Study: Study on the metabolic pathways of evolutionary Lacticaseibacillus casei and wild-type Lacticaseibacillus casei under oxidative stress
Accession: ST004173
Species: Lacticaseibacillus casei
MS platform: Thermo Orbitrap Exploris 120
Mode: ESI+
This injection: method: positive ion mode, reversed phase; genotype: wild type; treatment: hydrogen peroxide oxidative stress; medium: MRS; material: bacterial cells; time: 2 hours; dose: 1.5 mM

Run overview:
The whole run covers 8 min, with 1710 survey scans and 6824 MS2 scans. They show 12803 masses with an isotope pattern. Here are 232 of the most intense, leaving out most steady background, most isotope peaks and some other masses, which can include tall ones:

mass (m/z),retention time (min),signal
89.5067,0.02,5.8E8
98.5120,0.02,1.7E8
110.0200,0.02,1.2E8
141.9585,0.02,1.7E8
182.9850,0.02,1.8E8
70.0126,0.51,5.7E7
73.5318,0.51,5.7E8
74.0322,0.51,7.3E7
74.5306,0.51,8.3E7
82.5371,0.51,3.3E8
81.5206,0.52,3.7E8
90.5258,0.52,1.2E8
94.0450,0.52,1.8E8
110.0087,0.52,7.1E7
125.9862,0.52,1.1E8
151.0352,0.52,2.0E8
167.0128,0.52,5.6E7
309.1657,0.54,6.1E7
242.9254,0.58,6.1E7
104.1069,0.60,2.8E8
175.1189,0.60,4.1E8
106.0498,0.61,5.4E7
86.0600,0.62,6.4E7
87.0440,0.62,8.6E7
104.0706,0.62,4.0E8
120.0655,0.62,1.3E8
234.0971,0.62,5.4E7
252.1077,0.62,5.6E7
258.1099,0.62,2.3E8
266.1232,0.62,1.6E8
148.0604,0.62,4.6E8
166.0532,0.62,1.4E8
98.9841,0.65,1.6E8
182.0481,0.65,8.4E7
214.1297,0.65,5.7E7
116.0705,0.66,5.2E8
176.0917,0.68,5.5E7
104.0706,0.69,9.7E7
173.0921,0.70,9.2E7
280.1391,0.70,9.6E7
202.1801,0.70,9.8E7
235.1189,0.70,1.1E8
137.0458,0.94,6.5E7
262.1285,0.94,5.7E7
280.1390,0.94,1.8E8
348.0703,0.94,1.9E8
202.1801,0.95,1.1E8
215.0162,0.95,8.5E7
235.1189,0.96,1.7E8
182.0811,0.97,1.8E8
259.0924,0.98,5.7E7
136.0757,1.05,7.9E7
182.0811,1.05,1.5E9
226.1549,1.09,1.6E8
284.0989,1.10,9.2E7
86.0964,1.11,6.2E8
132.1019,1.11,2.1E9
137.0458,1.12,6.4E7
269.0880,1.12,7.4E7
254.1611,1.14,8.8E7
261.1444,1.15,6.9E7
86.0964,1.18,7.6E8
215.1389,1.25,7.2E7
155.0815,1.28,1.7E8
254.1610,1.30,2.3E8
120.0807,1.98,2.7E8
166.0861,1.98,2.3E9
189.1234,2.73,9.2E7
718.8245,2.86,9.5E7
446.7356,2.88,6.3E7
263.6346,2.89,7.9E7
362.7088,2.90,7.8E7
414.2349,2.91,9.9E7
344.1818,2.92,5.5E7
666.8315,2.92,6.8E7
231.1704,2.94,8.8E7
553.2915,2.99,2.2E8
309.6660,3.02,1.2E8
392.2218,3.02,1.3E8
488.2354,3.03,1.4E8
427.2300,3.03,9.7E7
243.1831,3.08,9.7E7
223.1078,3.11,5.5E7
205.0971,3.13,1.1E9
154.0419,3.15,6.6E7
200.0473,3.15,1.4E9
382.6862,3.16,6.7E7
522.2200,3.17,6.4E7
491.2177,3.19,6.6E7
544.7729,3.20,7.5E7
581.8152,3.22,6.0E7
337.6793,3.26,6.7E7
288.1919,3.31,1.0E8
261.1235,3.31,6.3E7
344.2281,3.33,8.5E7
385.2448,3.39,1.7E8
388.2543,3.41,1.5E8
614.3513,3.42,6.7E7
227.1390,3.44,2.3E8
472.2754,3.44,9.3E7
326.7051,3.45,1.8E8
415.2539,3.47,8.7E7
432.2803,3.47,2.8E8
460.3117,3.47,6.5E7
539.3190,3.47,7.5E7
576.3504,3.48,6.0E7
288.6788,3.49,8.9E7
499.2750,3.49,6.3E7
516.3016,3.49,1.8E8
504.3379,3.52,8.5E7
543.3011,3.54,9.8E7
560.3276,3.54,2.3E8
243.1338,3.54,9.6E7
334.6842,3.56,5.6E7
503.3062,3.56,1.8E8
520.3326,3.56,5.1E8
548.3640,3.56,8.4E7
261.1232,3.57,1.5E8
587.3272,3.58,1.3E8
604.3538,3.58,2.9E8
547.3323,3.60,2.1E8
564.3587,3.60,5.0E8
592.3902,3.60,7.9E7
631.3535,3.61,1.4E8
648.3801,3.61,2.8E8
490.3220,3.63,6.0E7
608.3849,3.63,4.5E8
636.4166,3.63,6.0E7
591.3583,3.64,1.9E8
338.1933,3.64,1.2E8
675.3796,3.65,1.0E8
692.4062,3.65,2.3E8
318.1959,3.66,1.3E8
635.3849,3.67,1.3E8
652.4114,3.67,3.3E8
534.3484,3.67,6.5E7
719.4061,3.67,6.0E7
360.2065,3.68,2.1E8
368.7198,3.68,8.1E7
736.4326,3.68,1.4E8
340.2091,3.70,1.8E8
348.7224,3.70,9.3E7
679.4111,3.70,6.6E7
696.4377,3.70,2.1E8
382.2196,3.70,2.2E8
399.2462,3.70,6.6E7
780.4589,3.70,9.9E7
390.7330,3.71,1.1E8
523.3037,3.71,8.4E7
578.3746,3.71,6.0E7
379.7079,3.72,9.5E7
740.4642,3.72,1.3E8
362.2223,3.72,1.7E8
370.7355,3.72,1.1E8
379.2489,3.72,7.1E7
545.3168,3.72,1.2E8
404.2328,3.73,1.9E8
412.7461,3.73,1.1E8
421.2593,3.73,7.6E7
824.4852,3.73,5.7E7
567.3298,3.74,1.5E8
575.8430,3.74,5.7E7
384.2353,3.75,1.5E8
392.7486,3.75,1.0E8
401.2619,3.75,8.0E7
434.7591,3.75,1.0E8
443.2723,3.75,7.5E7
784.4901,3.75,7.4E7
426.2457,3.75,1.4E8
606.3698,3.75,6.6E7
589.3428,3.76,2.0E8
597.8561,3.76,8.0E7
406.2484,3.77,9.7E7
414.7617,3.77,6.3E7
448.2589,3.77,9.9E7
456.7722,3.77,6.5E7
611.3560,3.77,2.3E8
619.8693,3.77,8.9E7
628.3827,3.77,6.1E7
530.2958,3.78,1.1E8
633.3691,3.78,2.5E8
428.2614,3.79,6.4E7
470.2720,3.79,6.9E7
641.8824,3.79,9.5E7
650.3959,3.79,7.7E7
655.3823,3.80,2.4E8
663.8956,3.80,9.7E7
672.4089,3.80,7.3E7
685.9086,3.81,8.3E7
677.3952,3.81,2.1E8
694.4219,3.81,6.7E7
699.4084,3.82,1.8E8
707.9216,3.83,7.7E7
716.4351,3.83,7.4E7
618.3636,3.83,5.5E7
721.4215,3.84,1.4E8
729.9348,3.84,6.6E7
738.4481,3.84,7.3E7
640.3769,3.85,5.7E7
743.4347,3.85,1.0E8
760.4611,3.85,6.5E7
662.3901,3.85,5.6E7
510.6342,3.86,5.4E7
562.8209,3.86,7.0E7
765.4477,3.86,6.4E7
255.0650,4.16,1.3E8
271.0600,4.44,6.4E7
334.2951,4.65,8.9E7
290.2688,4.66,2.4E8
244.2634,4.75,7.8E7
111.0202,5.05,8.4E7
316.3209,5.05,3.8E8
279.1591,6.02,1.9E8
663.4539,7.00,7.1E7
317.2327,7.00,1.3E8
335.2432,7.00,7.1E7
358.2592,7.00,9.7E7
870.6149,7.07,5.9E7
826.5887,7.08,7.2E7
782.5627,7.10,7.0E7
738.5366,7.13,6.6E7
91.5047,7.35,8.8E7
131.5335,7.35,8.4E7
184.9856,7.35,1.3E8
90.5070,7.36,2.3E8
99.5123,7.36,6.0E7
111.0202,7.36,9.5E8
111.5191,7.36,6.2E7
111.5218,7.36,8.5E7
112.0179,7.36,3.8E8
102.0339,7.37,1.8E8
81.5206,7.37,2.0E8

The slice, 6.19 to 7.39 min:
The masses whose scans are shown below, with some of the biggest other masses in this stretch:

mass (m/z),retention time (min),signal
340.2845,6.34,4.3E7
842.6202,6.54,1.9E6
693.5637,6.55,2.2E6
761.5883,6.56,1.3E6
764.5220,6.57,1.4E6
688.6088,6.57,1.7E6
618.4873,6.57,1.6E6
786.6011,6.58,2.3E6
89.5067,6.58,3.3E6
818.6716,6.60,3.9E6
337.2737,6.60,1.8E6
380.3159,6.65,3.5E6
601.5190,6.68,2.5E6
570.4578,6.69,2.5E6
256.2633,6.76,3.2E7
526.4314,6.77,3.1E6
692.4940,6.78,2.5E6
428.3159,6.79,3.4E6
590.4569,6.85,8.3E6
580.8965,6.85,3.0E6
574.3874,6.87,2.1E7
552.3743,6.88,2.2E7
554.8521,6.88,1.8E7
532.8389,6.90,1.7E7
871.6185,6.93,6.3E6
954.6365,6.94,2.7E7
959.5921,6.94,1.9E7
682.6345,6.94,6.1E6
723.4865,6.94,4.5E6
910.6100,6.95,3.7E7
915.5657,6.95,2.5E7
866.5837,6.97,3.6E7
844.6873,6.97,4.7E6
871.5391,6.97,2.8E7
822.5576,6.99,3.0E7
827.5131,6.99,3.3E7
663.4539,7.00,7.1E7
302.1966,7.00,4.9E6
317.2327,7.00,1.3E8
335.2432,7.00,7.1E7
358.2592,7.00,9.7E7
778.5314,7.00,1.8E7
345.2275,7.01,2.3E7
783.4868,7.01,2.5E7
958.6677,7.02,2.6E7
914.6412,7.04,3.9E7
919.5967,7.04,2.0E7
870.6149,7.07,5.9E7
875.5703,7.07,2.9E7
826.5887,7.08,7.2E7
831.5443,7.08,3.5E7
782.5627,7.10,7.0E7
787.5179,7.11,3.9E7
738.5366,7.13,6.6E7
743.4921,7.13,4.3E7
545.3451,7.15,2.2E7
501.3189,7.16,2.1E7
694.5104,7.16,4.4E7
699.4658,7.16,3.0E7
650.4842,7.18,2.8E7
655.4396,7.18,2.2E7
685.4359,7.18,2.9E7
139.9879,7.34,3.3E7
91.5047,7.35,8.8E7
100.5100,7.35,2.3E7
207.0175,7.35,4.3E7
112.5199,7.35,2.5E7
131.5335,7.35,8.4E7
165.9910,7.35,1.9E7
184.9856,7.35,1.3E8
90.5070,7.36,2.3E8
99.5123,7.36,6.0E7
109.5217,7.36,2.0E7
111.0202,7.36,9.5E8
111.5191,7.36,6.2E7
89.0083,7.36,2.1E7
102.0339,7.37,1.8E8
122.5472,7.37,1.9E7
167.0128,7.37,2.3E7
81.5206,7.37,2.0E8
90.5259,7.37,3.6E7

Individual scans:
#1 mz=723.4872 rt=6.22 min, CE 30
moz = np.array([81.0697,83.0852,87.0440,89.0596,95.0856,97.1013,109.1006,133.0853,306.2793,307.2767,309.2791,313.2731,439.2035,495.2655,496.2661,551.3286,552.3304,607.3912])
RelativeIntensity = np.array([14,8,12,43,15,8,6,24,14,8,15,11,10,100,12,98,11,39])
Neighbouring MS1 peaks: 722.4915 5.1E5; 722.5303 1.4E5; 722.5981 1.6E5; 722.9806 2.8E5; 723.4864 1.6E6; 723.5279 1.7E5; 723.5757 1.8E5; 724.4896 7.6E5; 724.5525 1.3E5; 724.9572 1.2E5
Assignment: Fragments with one fitting formula: 97.1013 C7H13+, 95.0856 C7H11+, 89.0596 C4H9O2+, 87.0440 C4H7O2+, 83.0852 C6H11+, 81.0697 C6H9+. Commonly read as 89.0596 (polyethylene glycol unit), though other structures fit. No formula scored well. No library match.

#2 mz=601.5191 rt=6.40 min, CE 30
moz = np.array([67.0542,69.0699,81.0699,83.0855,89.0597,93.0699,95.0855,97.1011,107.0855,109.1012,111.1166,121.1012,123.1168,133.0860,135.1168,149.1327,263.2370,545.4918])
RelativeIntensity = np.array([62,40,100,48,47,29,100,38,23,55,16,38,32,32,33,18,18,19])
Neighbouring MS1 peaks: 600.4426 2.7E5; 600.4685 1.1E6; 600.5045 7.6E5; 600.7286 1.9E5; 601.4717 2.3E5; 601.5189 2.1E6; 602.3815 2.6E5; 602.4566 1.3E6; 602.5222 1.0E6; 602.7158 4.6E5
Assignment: Best ion formula, uncertain: C39H69O4+.
Peak formulas, by exact mass:
  m/z 545.4918 C36H65O3+ loss of C3H4O
  m/z 263.2370 C18H31O+
  m/z 149.1327 C11H17+
  m/z 135.1168 C10H15+
  m/z 123.1168 C9H15+
  m/z 121.1012 C9H13+
  m/z 111.1166 C8H15+
  m/z 109.1012 C8H13+
  m/z 107.0855 C8H11+
  m/z 97.1011 C7H13+
  m/z 95.0855 C7H11+
  m/z 93.0699 C7H9+
  m/z 83.0855 C6H11+
  m/z 81.0699 C6H9+
  m/z 69.0699 C5H9+
  m/z 67.0542 C5H7+

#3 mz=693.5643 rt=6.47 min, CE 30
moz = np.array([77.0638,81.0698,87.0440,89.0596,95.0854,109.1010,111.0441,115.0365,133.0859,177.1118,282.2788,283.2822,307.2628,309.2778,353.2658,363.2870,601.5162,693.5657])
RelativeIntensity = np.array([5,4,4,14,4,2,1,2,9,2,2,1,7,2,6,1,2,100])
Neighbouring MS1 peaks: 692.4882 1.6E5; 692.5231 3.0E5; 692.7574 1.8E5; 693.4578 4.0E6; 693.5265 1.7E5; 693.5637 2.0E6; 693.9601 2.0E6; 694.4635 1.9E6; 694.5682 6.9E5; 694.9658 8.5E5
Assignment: Best ion formula, uncertain: C40H78NaO7+. The spectrum may be mixed.
Peak formulas, by exact mass:
  m/z 693.5657 precursor
  m/z 601.5162 C37H70NaO4+ loss of C3H8O3
  m/z 363.2870 C21H40NaO3+
  m/z 353.2658 C19H38NaO4+
  m/z 309.2778 C20H37O2+
  m/z 307.2628 C20H35O2+
  m/z 115.0365 C3H8NaO3+
  m/z 111.0441 C6H7O2+
  m/z 109.1010 C8H13+
  m/z 95.0854 C7H11+
  m/z 87.0440 C4H7O2+
  m/z 81.0698 C6H9+

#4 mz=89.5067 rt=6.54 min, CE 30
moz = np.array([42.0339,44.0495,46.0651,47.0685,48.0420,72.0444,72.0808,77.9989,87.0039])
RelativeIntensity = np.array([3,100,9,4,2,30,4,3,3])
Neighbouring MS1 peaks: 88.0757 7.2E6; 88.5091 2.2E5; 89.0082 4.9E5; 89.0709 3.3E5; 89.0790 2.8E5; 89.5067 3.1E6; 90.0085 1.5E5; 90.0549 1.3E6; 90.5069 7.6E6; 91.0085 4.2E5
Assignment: No formula scored well. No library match.

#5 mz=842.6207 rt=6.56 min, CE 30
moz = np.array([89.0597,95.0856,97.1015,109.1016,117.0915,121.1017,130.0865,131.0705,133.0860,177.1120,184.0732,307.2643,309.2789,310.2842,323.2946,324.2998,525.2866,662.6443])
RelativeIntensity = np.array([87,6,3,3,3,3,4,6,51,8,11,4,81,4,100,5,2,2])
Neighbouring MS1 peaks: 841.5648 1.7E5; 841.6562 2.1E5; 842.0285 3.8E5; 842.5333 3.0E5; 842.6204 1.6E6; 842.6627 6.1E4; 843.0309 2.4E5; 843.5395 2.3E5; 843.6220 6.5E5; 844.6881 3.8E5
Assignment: Fragments with one fitting formula: 133.0860 C6H13O3+, 131.0705 C6H11O3+, 95.0856 C7H11+, 89.0597 C4H9O2+. Commonly read as 133.0860 (polyethylene glycol unit), 89.0597 (polyethylene glycol unit), though other structures fit. No formula scored well. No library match.

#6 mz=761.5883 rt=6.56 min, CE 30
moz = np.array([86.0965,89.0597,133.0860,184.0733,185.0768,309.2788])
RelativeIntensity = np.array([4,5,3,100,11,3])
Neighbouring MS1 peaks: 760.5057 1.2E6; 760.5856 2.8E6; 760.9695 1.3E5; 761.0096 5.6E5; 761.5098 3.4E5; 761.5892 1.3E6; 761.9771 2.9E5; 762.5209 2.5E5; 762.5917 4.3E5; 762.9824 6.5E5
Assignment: Likely the lipid PC 34:1 (C42H82NO8P, [M+H]+). What was isolated is the M+1 isotope of that ion. The spectrum may be mixed.

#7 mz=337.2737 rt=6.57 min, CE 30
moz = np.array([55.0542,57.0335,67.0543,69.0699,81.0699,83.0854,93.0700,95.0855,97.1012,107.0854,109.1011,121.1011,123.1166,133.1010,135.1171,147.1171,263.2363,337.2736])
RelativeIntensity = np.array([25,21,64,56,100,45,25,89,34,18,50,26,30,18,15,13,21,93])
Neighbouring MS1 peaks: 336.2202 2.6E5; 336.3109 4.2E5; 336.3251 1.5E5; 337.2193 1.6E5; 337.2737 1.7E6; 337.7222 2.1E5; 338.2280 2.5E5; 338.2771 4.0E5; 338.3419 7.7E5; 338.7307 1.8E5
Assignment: The ion is C21H37O3+.
Peak formulas, by exact mass:
  m/z 337.2736 precursor
  m/z 263.2363 C18H31O+ loss of C3H6O2
  m/z 147.1171 C11H15+
  m/z 135.1171 C10H15+
  m/z 133.1010 C10H13+
  m/z 123.1166 C9H15+
  m/z 121.1011 C9H13+
  m/z 109.1011 C8H13+
  m/z 107.0854 C8H11+
  m/z 97.1012 C7H13+
  m/z 95.0855 C7H11+
  m/z 93.0700 C7H9+
  m/z 83.0854 C6H11+
  m/z 81.0699 C6H9+
  m/z 69.0699 C5H9+
  m/z 67.0543 C5H7+
  m/z 57.0335 C3H5O+
  m/z 55.0542 C4H7+

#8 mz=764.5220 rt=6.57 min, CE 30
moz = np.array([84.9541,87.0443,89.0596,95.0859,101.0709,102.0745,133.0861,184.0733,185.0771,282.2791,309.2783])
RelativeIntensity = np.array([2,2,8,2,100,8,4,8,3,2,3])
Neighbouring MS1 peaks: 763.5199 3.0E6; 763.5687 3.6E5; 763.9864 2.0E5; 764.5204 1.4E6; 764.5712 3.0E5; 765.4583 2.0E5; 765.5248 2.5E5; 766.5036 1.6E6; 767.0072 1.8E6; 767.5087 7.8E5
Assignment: Fragments with one fitting formula: 101.0709 C4H9N2O+, 89.0596 C4H9O2+. No formula scored well. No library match.

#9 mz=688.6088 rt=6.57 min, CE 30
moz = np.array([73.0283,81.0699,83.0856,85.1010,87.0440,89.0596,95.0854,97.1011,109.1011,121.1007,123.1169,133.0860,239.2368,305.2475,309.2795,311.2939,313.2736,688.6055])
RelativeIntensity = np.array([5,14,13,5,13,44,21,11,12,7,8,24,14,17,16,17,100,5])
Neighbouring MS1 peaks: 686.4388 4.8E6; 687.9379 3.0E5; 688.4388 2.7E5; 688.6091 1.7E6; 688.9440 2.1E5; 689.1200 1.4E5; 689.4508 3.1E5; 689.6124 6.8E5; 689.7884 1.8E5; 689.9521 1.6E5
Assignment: Best ion formula, uncertain: C40H82NO7+.
Peak formulas, by exact mass:
  m/z 688.6055 precursor
  m/z 313.2736 C19H37O3+
  m/z 311.2939 C20H39O2+
  m/z 309.2795 C20H37O2+
  m/z 305.2475 C20H33O2+
  m/z 239.2368 C16H31O+
  m/z 123.1169 C9H15+
  m/z 121.1007 C9H13+
  m/z 109.1011 C8H13+
  m/z 97.1011 C7H13+
  m/z 95.0854 C7H11+
  m/z 87.0440 C4H7O2+
  m/z 85.1010 C6H13+
  m/z 83.0856 C6H11+
  m/z 81.0699 C6H9+
  m/z 73.0283 C3H5O2+
Chance of each structure for C40H78O7 [M+NH4]+:
  0.09 CCCCCCCCCCCCCCCC(=O)OCC(COCCOCCOC)OC(=O)CCCCCCCCCCCCCCC
  0.04 CCCCCCCCCCCCCCCCCC(=O)OCC(O)COCC(O)COC(=O)CCCCCCCCCCCCCCC (in silico)
  0.04 CCCCCCCCCCCCCCCCCC(=O)OCC(CO)OC(CO)COC(=O)CCCCCCCCCCCCCCC
  0.83 none of these

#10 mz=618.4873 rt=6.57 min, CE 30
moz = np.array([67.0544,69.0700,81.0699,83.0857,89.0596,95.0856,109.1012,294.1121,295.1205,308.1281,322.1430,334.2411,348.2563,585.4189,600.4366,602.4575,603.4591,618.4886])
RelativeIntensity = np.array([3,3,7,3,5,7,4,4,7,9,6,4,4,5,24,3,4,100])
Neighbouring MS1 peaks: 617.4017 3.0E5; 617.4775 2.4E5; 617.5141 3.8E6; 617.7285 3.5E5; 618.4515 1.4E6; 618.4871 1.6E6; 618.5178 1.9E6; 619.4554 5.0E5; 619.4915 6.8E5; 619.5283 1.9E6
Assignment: Fragments with one fitting formula: 109.1012 C8H13+, 95.0856 C7H11+, 89.0596 C4H9O2+, 83.0857 C6H11+, 81.0699 C6H9+, 69.0700 C5H9+, 67.0544 C5H7+. Commonly read as 89.0596 (polyethylene glycol unit), though other structures fit. No formula scored well. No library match. The spectrum may be mixed.

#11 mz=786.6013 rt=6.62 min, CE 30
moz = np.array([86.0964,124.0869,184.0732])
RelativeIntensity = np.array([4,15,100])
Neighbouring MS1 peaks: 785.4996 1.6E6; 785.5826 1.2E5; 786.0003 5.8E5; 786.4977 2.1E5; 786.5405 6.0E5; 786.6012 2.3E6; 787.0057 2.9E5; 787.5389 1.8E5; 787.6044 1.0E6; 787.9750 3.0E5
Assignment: [M+H]+ of PC 36:2, C44H84NO8P (rule-based lipid annotation).
Peak formulas, by exact mass:
  m/z 184.0732 C5H15NO4P+

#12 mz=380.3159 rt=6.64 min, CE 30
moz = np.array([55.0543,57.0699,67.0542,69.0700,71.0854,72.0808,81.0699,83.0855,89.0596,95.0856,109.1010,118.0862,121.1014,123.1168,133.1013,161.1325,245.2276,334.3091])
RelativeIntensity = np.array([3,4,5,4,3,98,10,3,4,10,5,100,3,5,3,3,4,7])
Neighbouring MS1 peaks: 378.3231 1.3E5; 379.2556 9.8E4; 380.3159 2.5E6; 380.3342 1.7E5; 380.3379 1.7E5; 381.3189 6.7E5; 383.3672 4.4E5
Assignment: Likely formula C23H41NO3 ([M+H]+, ion C23H42NO3+).
Peak formulas, by exact mass:
  m/z 123.1168 C9H15+
  m/z 118.0862 C5H12NO2+
  m/z 109.1010 C8H13+
  m/z 95.0856 C7H11+
  m/z 81.0699 C6H9+
  m/z 72.0808 C4H10N+
  m/z 67.0542 C5H7+

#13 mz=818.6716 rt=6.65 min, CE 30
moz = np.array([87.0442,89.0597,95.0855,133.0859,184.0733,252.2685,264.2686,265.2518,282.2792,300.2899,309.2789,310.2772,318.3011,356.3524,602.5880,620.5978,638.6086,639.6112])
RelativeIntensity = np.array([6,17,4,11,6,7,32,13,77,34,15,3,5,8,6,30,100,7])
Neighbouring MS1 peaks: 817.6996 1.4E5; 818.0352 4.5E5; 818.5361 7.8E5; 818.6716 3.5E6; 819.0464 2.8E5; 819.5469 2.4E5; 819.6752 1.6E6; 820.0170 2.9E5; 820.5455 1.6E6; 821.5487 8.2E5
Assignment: Likely formula C46H91NO10 ([M+H]+, ion C46H92NO10+). Class: Sphingolipids.
Peak formulas, by exact mass:
  m/z 638.6086 C40H80NO4+
  m/z 620.5978 C40H78NO3+
  m/z 356.3524 C22H46NO2+
  m/z 318.3011 C18H40NO3+
  m/z 309.2789 C20H37O2+
  m/z 300.2899 C18H38NO2+
  m/z 282.2792 C18H36NO+
  m/z 265.2518 C18H33O+
  m/z 264.2686 C18H34N+
  m/z 252.2685 C17H34N+
  m/z 95.0855 C7H11+
  m/z 87.0442 C4H7O2+

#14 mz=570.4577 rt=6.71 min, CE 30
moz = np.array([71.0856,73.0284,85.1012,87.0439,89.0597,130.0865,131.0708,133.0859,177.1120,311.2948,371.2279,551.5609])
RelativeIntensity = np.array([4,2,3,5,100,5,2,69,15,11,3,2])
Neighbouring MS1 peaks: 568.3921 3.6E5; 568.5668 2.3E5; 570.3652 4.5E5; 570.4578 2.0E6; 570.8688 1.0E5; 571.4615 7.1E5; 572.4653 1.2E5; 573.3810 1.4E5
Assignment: Likely formula C29H60O9 ([M+NH4]+, ion C29H64NO9+). Class: Organooxygen compounds.
Peak formulas, by exact mass:
  m/z 311.2948 C20H39O2+
  m/z 177.1120 C8H17O4+
  m/z 133.0859 C6H13O3+
  m/z 89.0597 C4H9O2+
  m/z 87.0439 C4H7O2+
  m/z 71.0856 C5H11+
Chance of each structure for C29H60O9 [M+NH4]+:
  0.26 CCCCCCCCCCCC(C)OCCOCCOCCOCCOCCOCCOCCOCCO
  0.14 CCCCCCCCCCCCCOCCOCCOCCOCCOCCOCCOCCOCCO
  0.04 CCCCCCCCCCC(CC)OCCOCCOCCOCCOCCOCCOCCOCCO (in silico)
  0.03 CCCCCCC(CCCCCC)OCCOCCOCCOCCOCCOCCOCCOCCO (in silico)
  0.53 none of these

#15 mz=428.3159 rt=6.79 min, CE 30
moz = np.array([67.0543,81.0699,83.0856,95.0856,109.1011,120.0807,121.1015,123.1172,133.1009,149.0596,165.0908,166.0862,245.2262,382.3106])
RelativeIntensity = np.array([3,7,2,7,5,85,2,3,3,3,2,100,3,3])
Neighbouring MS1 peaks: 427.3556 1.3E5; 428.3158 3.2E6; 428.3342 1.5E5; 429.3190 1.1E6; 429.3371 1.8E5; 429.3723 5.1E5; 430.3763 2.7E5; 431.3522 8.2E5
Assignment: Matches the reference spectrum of FA 18:2 amide of phenylalanine: C27H41NO3, ion [M+H]+. Compound class: N-acyl amide.
Peak formulas, by exact mass:
  m/z 382.3106 C26H40NO+ loss of CH2O2
  m/z 245.2262 C18H29+
  m/z 166.0862 C9H12NO2+
  m/z 149.0596 C9H9O2+
  m/z 133.1009 C10H13+
  m/z 123.1172 C9H15+
  m/z 121.1015 C9H13+
  m/z 120.0807 C8H10N+
  m/z 109.1011 C8H13+
  m/z 95.0856 C7H11+
  m/z 83.0856 C6H11+
  m/z 81.0699 C6H9+
  m/z 67.0543 C5H7+

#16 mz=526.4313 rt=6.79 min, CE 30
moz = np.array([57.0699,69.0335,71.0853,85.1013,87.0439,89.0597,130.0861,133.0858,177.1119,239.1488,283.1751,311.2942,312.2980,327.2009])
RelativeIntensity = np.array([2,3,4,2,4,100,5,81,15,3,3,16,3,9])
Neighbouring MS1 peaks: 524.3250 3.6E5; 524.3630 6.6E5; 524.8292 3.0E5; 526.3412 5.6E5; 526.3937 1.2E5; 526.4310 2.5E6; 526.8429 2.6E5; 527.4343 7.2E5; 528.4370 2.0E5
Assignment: Likely formula C27H56O8 ([M+NH4]+, ion C27H60NO8+).
Peak formulas, by exact mass:
  m/z 327.2009 C14H31O8+
  m/z 87.0439 C4H7O2+
Chance of each structure for C27H56O8 [M+NH4]+:
  0.19 CCCCCCCCCCCCCOCCOCCOCCOCCOCCOCCOCCO
  0.10 CCCCCCCCCCCC(C)OCCOCCOCCOCCOCCOCCOCCO (in silico)
  0.71 none of these

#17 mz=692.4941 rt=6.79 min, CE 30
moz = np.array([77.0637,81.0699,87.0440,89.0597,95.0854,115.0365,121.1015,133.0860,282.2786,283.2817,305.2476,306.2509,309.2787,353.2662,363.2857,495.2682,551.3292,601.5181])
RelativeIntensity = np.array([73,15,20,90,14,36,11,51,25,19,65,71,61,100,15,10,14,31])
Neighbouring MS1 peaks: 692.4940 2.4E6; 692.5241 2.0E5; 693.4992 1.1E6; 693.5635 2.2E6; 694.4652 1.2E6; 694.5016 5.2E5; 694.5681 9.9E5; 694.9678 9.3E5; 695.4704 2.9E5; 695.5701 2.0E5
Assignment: Fragments with one fitting formula: 133.0860 C6H13O3+, 121.1015 C9H13+, 95.0854 C7H11+, 89.0597 C4H9O2+, 87.0440 C4H7O2+, 81.0699 C6H9+. Commonly read as 133.0860 (polyethylene glycol unit), 89.0597 (polyethylene glycol unit), though other structures fit. No formula scored well. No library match.

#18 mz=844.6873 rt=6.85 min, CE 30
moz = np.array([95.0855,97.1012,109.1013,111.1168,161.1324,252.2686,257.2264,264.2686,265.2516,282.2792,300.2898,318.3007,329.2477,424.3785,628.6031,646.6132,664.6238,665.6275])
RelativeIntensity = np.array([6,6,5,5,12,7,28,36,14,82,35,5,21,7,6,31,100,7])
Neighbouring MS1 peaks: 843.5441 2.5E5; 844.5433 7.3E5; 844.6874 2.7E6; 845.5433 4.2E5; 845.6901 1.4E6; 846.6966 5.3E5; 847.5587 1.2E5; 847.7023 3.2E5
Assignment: Likely formula C48H93NO10 ([M+H]+, ion C48H94NO10+). Class: Sphingolipids.
Peak formulas, by exact mass:
  m/z 664.6238 C42H82NO4+
  m/z 646.6132 C42H80NO3+
  m/z 424.3785 C26H50NO3+
  m/z 329.2477 C22H33O2+
  m/z 318.3007 C18H40NO3+
  m/z 300.2898 C18H38NO2+
  m/z 282.2792 C18H36NO+
  m/z 265.2516 C18H33O+
  m/z 264.2686 C18H34N+
  m/z 257.2264 C19H29+
  m/z 252.2686 C17H34N+
  m/z 161.1324 C12H17+
  m/z 111.1168 C8H15+
  m/z 109.1013 C8H13+
  m/z 97.1012 C7H13+
  m/z 95.0855 C7H11+

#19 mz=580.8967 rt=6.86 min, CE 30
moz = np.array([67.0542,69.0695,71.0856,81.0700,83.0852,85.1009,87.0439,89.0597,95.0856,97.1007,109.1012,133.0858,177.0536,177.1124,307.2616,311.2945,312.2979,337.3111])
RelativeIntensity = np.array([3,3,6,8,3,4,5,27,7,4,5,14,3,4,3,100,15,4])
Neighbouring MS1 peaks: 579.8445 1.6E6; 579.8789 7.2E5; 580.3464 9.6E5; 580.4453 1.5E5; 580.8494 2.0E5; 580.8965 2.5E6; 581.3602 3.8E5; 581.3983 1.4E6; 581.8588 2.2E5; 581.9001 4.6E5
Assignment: Fragments with one fitting formula: 133.0858 C6H13O3+, 95.0856 C7H11+, 89.0597 C4H9O2+, 87.0439 C4H7O2+, 81.0700 C6H9+, 71.0856 C5H11+. Commonly read as 89.0597 (polyethylene glycol unit), though other structures fit. No formula scored well. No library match. The spectrum may be mixed.

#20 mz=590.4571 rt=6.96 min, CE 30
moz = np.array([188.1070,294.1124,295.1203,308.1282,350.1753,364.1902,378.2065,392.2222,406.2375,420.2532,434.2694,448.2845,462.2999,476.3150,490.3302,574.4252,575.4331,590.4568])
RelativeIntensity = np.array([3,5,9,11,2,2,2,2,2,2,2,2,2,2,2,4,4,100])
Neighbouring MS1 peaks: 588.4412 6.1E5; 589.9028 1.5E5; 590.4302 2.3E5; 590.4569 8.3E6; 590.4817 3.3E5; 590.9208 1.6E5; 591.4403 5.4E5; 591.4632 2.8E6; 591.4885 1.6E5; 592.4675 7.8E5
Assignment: Tentative formulas, best first: C39H60NO3+, score 0.86. Under C39H60NO3+: peaks explained: 574.4252 C38H56NO3+, 490.3302 C32H44NO3+, 476.3150 C31H42NO3+, 462.2999 C30H40NO3+, 448.2845 C29H38NO3+, 434.2694 C28H36NO3+, 420.2532 C27H34NO3+, 406.2375 C26H32NO3+, 392.2222 C25H30NO3+, 378.2065 C24H28NO3+, 364.1902 C23H26NO3+, 350.1753 C22H24NO3+, 308.1282 C19H18NO3+, 294.1124 C18H16NO3+, 188.1070 C12H14NO+. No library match.

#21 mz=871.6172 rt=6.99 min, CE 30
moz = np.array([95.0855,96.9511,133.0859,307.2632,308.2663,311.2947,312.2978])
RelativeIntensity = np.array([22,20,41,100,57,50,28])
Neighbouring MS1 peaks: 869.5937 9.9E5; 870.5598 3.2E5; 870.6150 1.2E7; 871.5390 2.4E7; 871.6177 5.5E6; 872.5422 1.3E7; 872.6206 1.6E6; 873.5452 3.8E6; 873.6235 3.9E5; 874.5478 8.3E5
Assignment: Fragments with one fitting formula: 133.0859 C6H13O3+, 95.0855 C7H11+. Commonly read as 133.0859 (polyethylene glycol unit), though other structures fit. No formula scored well. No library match. The spectrum may be mixed.

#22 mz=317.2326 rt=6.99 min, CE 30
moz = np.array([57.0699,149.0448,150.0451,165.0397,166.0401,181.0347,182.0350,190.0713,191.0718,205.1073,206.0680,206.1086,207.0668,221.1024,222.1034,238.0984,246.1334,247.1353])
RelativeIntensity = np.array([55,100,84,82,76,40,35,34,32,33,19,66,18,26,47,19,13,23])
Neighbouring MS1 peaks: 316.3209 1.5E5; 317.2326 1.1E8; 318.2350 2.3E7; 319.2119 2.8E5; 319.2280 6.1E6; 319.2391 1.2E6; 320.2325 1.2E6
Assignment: Fragments with one fitting formula: 149.0448 C5H9O5+, 57.0699 C4H9+. No formula scored well. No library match.

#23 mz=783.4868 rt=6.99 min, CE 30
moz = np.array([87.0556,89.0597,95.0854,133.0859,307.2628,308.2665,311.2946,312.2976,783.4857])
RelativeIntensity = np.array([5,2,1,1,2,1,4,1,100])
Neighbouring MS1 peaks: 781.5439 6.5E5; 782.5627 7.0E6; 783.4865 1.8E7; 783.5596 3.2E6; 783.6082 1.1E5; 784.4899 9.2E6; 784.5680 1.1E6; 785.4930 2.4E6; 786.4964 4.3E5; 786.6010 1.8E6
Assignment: Fragments with one fitting formula: 133.0859 C6H13O3+, 95.0854 C7H11+, 89.0597 C4H9O2+, 87.0556 C3H7N2O+. Commonly read as 133.0859 (polyethylene glycol unit), 89.0597 (polyethylene glycol unit), though other structures fit. No formula scored well. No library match.

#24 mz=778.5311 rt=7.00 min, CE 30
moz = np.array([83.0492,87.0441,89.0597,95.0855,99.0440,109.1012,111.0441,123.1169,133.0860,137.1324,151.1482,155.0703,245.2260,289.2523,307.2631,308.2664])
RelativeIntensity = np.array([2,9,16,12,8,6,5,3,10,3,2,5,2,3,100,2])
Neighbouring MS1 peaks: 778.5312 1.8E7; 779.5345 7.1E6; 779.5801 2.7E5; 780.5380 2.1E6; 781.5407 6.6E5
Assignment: Best ion formula, uncertain: C40H76NO13+.
Peak formulas, by exact mass:
  m/z 307.2631 C20H35O2+
  m/z 155.0703 C8H11O3+
  m/z 133.0860 C6H13O3+
  m/z 111.0441 C6H7O2+
  m/z 109.1012 C8H13+
  m/z 99.0440 C5H7O2+
  m/z 95.0855 C7H11+
  m/z 89.0597 C4H9O2+
  m/z 87.0441 C4H7O2+

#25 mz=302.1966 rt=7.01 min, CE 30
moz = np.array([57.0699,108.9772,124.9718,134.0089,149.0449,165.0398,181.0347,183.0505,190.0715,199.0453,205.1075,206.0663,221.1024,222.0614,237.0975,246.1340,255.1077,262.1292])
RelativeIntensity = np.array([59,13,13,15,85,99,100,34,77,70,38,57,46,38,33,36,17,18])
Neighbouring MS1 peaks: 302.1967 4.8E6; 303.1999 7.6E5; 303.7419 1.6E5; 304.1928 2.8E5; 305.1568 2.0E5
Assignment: Neutral losses: C4H8 to 246.1340. Fragments with one fitting formula: 57.0699 C4H9+. No formula scored well. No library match.

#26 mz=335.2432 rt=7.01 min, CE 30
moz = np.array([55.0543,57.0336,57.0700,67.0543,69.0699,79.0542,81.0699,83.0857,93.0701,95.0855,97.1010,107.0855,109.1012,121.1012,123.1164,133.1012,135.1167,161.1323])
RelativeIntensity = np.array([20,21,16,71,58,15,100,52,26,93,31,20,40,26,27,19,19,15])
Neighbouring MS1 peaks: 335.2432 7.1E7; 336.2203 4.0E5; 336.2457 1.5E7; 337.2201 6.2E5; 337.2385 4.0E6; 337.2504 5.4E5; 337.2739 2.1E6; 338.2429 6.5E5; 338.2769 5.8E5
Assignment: Tentative formulas, best first: C17H35O6+, score 0.85. The first would be C17H34O6 as [M+H]+. Under C17H35O6+: fragments: 161.1323 C12H17+, 135.1167 C10H15+, 133.1012 C10H13+, 123.1164 C9H15+, 121.1012 C9H13+, 109.1012 C8H13+, 107.0855 C8H11+, 97.1010 C7H13+, 95.0855 C7H11+, 93.0701 C7H9+, 83.0857 C6H11+, 81.0699 C6H9+, 79.0542 C6H7+, 69.0699 C5H9+, 67.0543 C5H7+, 57.0700 C4H9+, 57.0336 C3H5O+, 55.0543 C4H7+. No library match.

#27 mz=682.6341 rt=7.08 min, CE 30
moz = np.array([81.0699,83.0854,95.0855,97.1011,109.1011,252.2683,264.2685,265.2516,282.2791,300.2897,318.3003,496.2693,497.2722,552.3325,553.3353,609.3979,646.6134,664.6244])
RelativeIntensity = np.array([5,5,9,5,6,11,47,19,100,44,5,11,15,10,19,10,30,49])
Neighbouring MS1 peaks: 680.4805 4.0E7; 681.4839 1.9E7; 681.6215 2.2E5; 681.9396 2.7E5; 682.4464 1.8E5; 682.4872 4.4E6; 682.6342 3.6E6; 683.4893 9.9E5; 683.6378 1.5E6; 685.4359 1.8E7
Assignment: A weak lead: Cer 42:1;O4, C42H83NO5, [M+H]+. The spectrum may be mixed.
Peak formulas, by exact mass:
  m/z 664.6244 C42H82NO4+ loss of H2O
  m/z 646.6134 C42H80NO3+ loss of 2 H2O
  m/z 318.3003 C18H40NO3+
  m/z 300.2897 C18H38NO2+
  m/z 282.2791 C18H36NO+
  m/z 265.2516 C18H33O+
  m/z 264.2685 C18H34N+
  m/z 252.2683 C17H34N+
  m/z 109.1011 C8H13+
  m/z 97.1011 C7H13+
  m/z 95.0855 C7H11+
  m/z 83.0854 C6H11+
  m/z 81.0699 C6H9+

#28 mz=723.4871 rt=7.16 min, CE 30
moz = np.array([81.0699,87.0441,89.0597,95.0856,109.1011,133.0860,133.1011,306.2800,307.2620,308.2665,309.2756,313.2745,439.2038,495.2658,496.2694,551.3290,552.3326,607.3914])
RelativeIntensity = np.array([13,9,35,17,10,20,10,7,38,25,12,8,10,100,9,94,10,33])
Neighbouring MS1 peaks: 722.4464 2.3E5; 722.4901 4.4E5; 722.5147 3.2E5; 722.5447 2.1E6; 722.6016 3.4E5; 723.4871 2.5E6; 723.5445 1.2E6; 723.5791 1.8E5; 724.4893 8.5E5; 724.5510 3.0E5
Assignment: Fragments with one fitting formula: 133.1011 C10H13+, 133.0860 C6H13O3+, 109.1011 C8H13+, 95.0856 C7H11+, 89.0597 C4H9O2+, 87.0441 C4H7O2+, 81.0699 C6H9+. Commonly read as 133.0860 (polyethylene glycol unit), 89.0597 (polyethylene glycol unit), though other structures fit. No formula scored well. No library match.

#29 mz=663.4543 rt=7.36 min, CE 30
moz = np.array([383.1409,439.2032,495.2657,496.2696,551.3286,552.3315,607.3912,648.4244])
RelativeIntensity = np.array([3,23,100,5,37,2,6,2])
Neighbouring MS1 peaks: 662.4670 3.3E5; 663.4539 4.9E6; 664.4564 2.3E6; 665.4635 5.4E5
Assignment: [M+H]+ of Tris(2,4-di-tert-butylphenyl)phosphate (C42H63O4P); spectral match. CC(C)(C)c1ccc(OP(=O)(Oc2ccc(C(C)(C)C)cc2C(C)(C)C)Oc2ccc(C(C)(C)C)cc2C(C)(C)C)c(C(C)(C)C)c1. (Organic acids and derivatives / Organic phosphoric acids and derivatives).
Peak formulas, by exact mass:
  m/z 607.3912 C38H56O4P+ loss of C4H8
  m/z 551.3286 C34H48O4P+
  m/z 495.2657 C30H40O4P+
  m/z 439.2032 C26H32O4P+
  m/z 383.1409 C22H24O4P+

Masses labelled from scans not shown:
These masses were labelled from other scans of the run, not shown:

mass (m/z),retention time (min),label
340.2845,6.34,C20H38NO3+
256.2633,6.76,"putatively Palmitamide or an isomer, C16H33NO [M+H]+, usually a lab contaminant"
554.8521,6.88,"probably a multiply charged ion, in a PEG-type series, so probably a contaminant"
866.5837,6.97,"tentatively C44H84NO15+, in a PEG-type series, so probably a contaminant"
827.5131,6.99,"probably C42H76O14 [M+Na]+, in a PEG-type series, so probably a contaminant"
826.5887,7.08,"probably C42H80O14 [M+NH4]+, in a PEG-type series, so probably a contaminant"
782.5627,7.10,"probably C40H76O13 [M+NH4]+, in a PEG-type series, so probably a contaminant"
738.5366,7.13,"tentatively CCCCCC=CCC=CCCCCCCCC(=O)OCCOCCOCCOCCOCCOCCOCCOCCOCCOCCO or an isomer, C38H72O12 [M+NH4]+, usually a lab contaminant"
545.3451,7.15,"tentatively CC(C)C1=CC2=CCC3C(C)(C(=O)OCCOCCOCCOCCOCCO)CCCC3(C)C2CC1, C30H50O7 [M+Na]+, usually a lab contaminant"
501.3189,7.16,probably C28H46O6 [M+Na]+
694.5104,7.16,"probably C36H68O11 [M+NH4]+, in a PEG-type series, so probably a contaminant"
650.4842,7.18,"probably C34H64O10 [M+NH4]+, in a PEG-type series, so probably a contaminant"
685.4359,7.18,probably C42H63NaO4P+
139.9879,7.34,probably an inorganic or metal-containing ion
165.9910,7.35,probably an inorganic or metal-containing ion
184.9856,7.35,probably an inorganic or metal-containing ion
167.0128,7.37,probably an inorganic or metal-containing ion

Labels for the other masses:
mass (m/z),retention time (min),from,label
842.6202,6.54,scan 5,unknown
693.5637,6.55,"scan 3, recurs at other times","tentatively C40H78NaO7+ (the spectrum may be mixed) (perhaps background, or a peak's tail)"
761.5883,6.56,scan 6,perhaps an isotope peak of C42H83NO8P+
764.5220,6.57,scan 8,unknown
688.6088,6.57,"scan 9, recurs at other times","tentatively C40H82NO7+ (perhaps background, or a peak's tail)"
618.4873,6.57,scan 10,unknown
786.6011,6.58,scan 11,"PC 36:2, C44H84NO8P [M+H]+"
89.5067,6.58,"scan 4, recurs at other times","unknown (perhaps background, or a peak's tail)"
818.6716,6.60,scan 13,probably C46H91NO10 [M+H]+
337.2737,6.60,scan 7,C21H37O3+
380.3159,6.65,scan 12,probably C23H41NO3 [M+H]+
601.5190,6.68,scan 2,tentatively C39H69O4+
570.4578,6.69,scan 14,probably C29H60O9 [M+NH4]+
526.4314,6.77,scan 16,probably C27H56O8 [M+NH4]+
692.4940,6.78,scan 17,unknown
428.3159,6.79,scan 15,"putatively FA 18:2 amide of phenylalanine, C27H41NO3 [M+H]+"
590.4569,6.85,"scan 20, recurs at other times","unknown (perhaps background, or a peak's tail)"
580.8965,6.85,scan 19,unknown
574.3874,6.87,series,"probably an ethoxylated polymer, in a series 44.026 Da apart in neutral mass"
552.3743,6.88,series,"probably an ethoxylated polymer, in a series 44.026 Da apart in neutral mass"
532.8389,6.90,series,"probably an ethoxylated polymer, in a series 44.026 Da apart in neutral mass"
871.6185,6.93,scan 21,unknown
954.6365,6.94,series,"probably an ethoxylated polymer, in a series 44.026 Da apart in neutral mass"
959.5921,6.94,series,"probably an ethoxylated polymer, in a series 44.026 Da apart in neutral mass"
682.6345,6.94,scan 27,"tentatively Cer 42:1;O4, C42H83NO5 [M+H]+ (the spectrum may be mixed)"
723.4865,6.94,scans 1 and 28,unknown
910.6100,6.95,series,"probably an ethoxylated polymer, in a series 44.026 Da apart in neutral mass"
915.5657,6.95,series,"probably an ethoxylated polymer, in a series 44.026 Da apart in neutral mass"
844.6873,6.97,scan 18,probably C48H93NO10 [M+H]+
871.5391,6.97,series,"probably an ethoxylated polymer, in a series 44.026 Da apart in neutral mass"
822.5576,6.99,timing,"probably [M+NH4]+ of the molecule that gives 827.5131 (C42H76O14), in a PEG-type series, so probably a contaminant"
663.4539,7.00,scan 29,"putatively Tris(2,4-di-tert-butylphenyl)phosphate, C42H63O4P [M+H]+, usually a lab contaminant"
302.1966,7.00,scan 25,unknown
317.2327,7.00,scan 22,unknown
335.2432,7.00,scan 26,unknown
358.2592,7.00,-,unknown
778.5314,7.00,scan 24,"tentatively C40H76NO13+, in a PEG-type series, so probably a contaminant"
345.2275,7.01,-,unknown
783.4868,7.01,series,"probably an ethoxylated polymer, in a series 44.026 Da apart in neutral mass"
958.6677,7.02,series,"probably an ethoxylated polymer, in a series 44.026 Da apart in neutral mass"
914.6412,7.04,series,"probably an ethoxylated polymer, in a series 44.026 Da apart in neutral mass"
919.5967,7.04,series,"probably an ethoxylated polymer, in a series 44.026 Da apart in neutral mass"
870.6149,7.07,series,"probably an ethoxylated polymer, in a series 44.026 Da apart in neutral mass"
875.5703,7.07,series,"probably an ethoxylated polymer, in a series 44.026 Da apart in neutral mass"
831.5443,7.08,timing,"probably [M+Na]+ of the molecule that gives 826.5887 (C42H80O14), in a PEG-type series, so probably a contaminant"
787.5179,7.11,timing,"probably [M+Na]+ of the molecule that gives 782.5627 (C40H76O13), in a PEG-type series, so probably a contaminant"
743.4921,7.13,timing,"probably [M+Na]+ of the molecule that gives 738.5366 (C38H72O12), usually a lab contaminant"
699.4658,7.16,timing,"probably [M+Na]+ of the molecule that gives 694.5104 (C36H68O11), in a PEG-type series, so probably a contaminant"
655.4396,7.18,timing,"probably [M+Na]+ of the molecule that gives 650.4842 (C34H64O10), in a PEG-type series, so probably a contaminant"
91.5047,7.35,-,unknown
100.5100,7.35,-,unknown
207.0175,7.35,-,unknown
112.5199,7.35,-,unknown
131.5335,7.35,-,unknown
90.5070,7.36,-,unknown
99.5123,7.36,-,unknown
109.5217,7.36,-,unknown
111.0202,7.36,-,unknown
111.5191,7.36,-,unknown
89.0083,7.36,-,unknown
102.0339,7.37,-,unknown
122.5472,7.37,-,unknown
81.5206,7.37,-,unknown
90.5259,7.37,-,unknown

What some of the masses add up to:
- At 6.99 min, 2 masses probably come from one molecule, C42H76O14, in a PEG-type series, so probably a contaminant: 827.5131 [M+Na]+ and 822.5576 [M+NH4]+.
- At 7.08 min, 2 masses probably come from one molecule, C42H80O14, in a PEG-type series, so probably a contaminant: 826.5887 [M+NH4]+ and 831.5443 [M+Na]+.
- At 7.10 min, 2 masses probably come from one molecule, C40H76O13, in a PEG-type series, so probably a contaminant: 782.5627 [M+NH4]+ and 787.5179 [M+Na]+.
- At 7.13 min, 2 masses probably come from one molecule, tentatively CCCCCC=CCC=CCCCCCCCC(=O)OCCOCCOCCOCCOCCOCCOCCOCCOCCOCCO or an isomer (C38H72O12), usually a lab contaminant: 738.5366 [M+NH4]+ and 743.4921 [M+Na]+.
- At 7.16 min, 2 masses probably come from one molecule, C36H68O11, in a PEG-type series, so probably a contaminant: 694.5104 [M+NH4]+ and 699.4658 [M+Na]+.
- At 7.18 min, 2 masses probably come from one molecule, C34H64O10, in a PEG-type series, so probably a contaminant: 650.4842 [M+NH4]+ and 655.4396 [M+Na]+.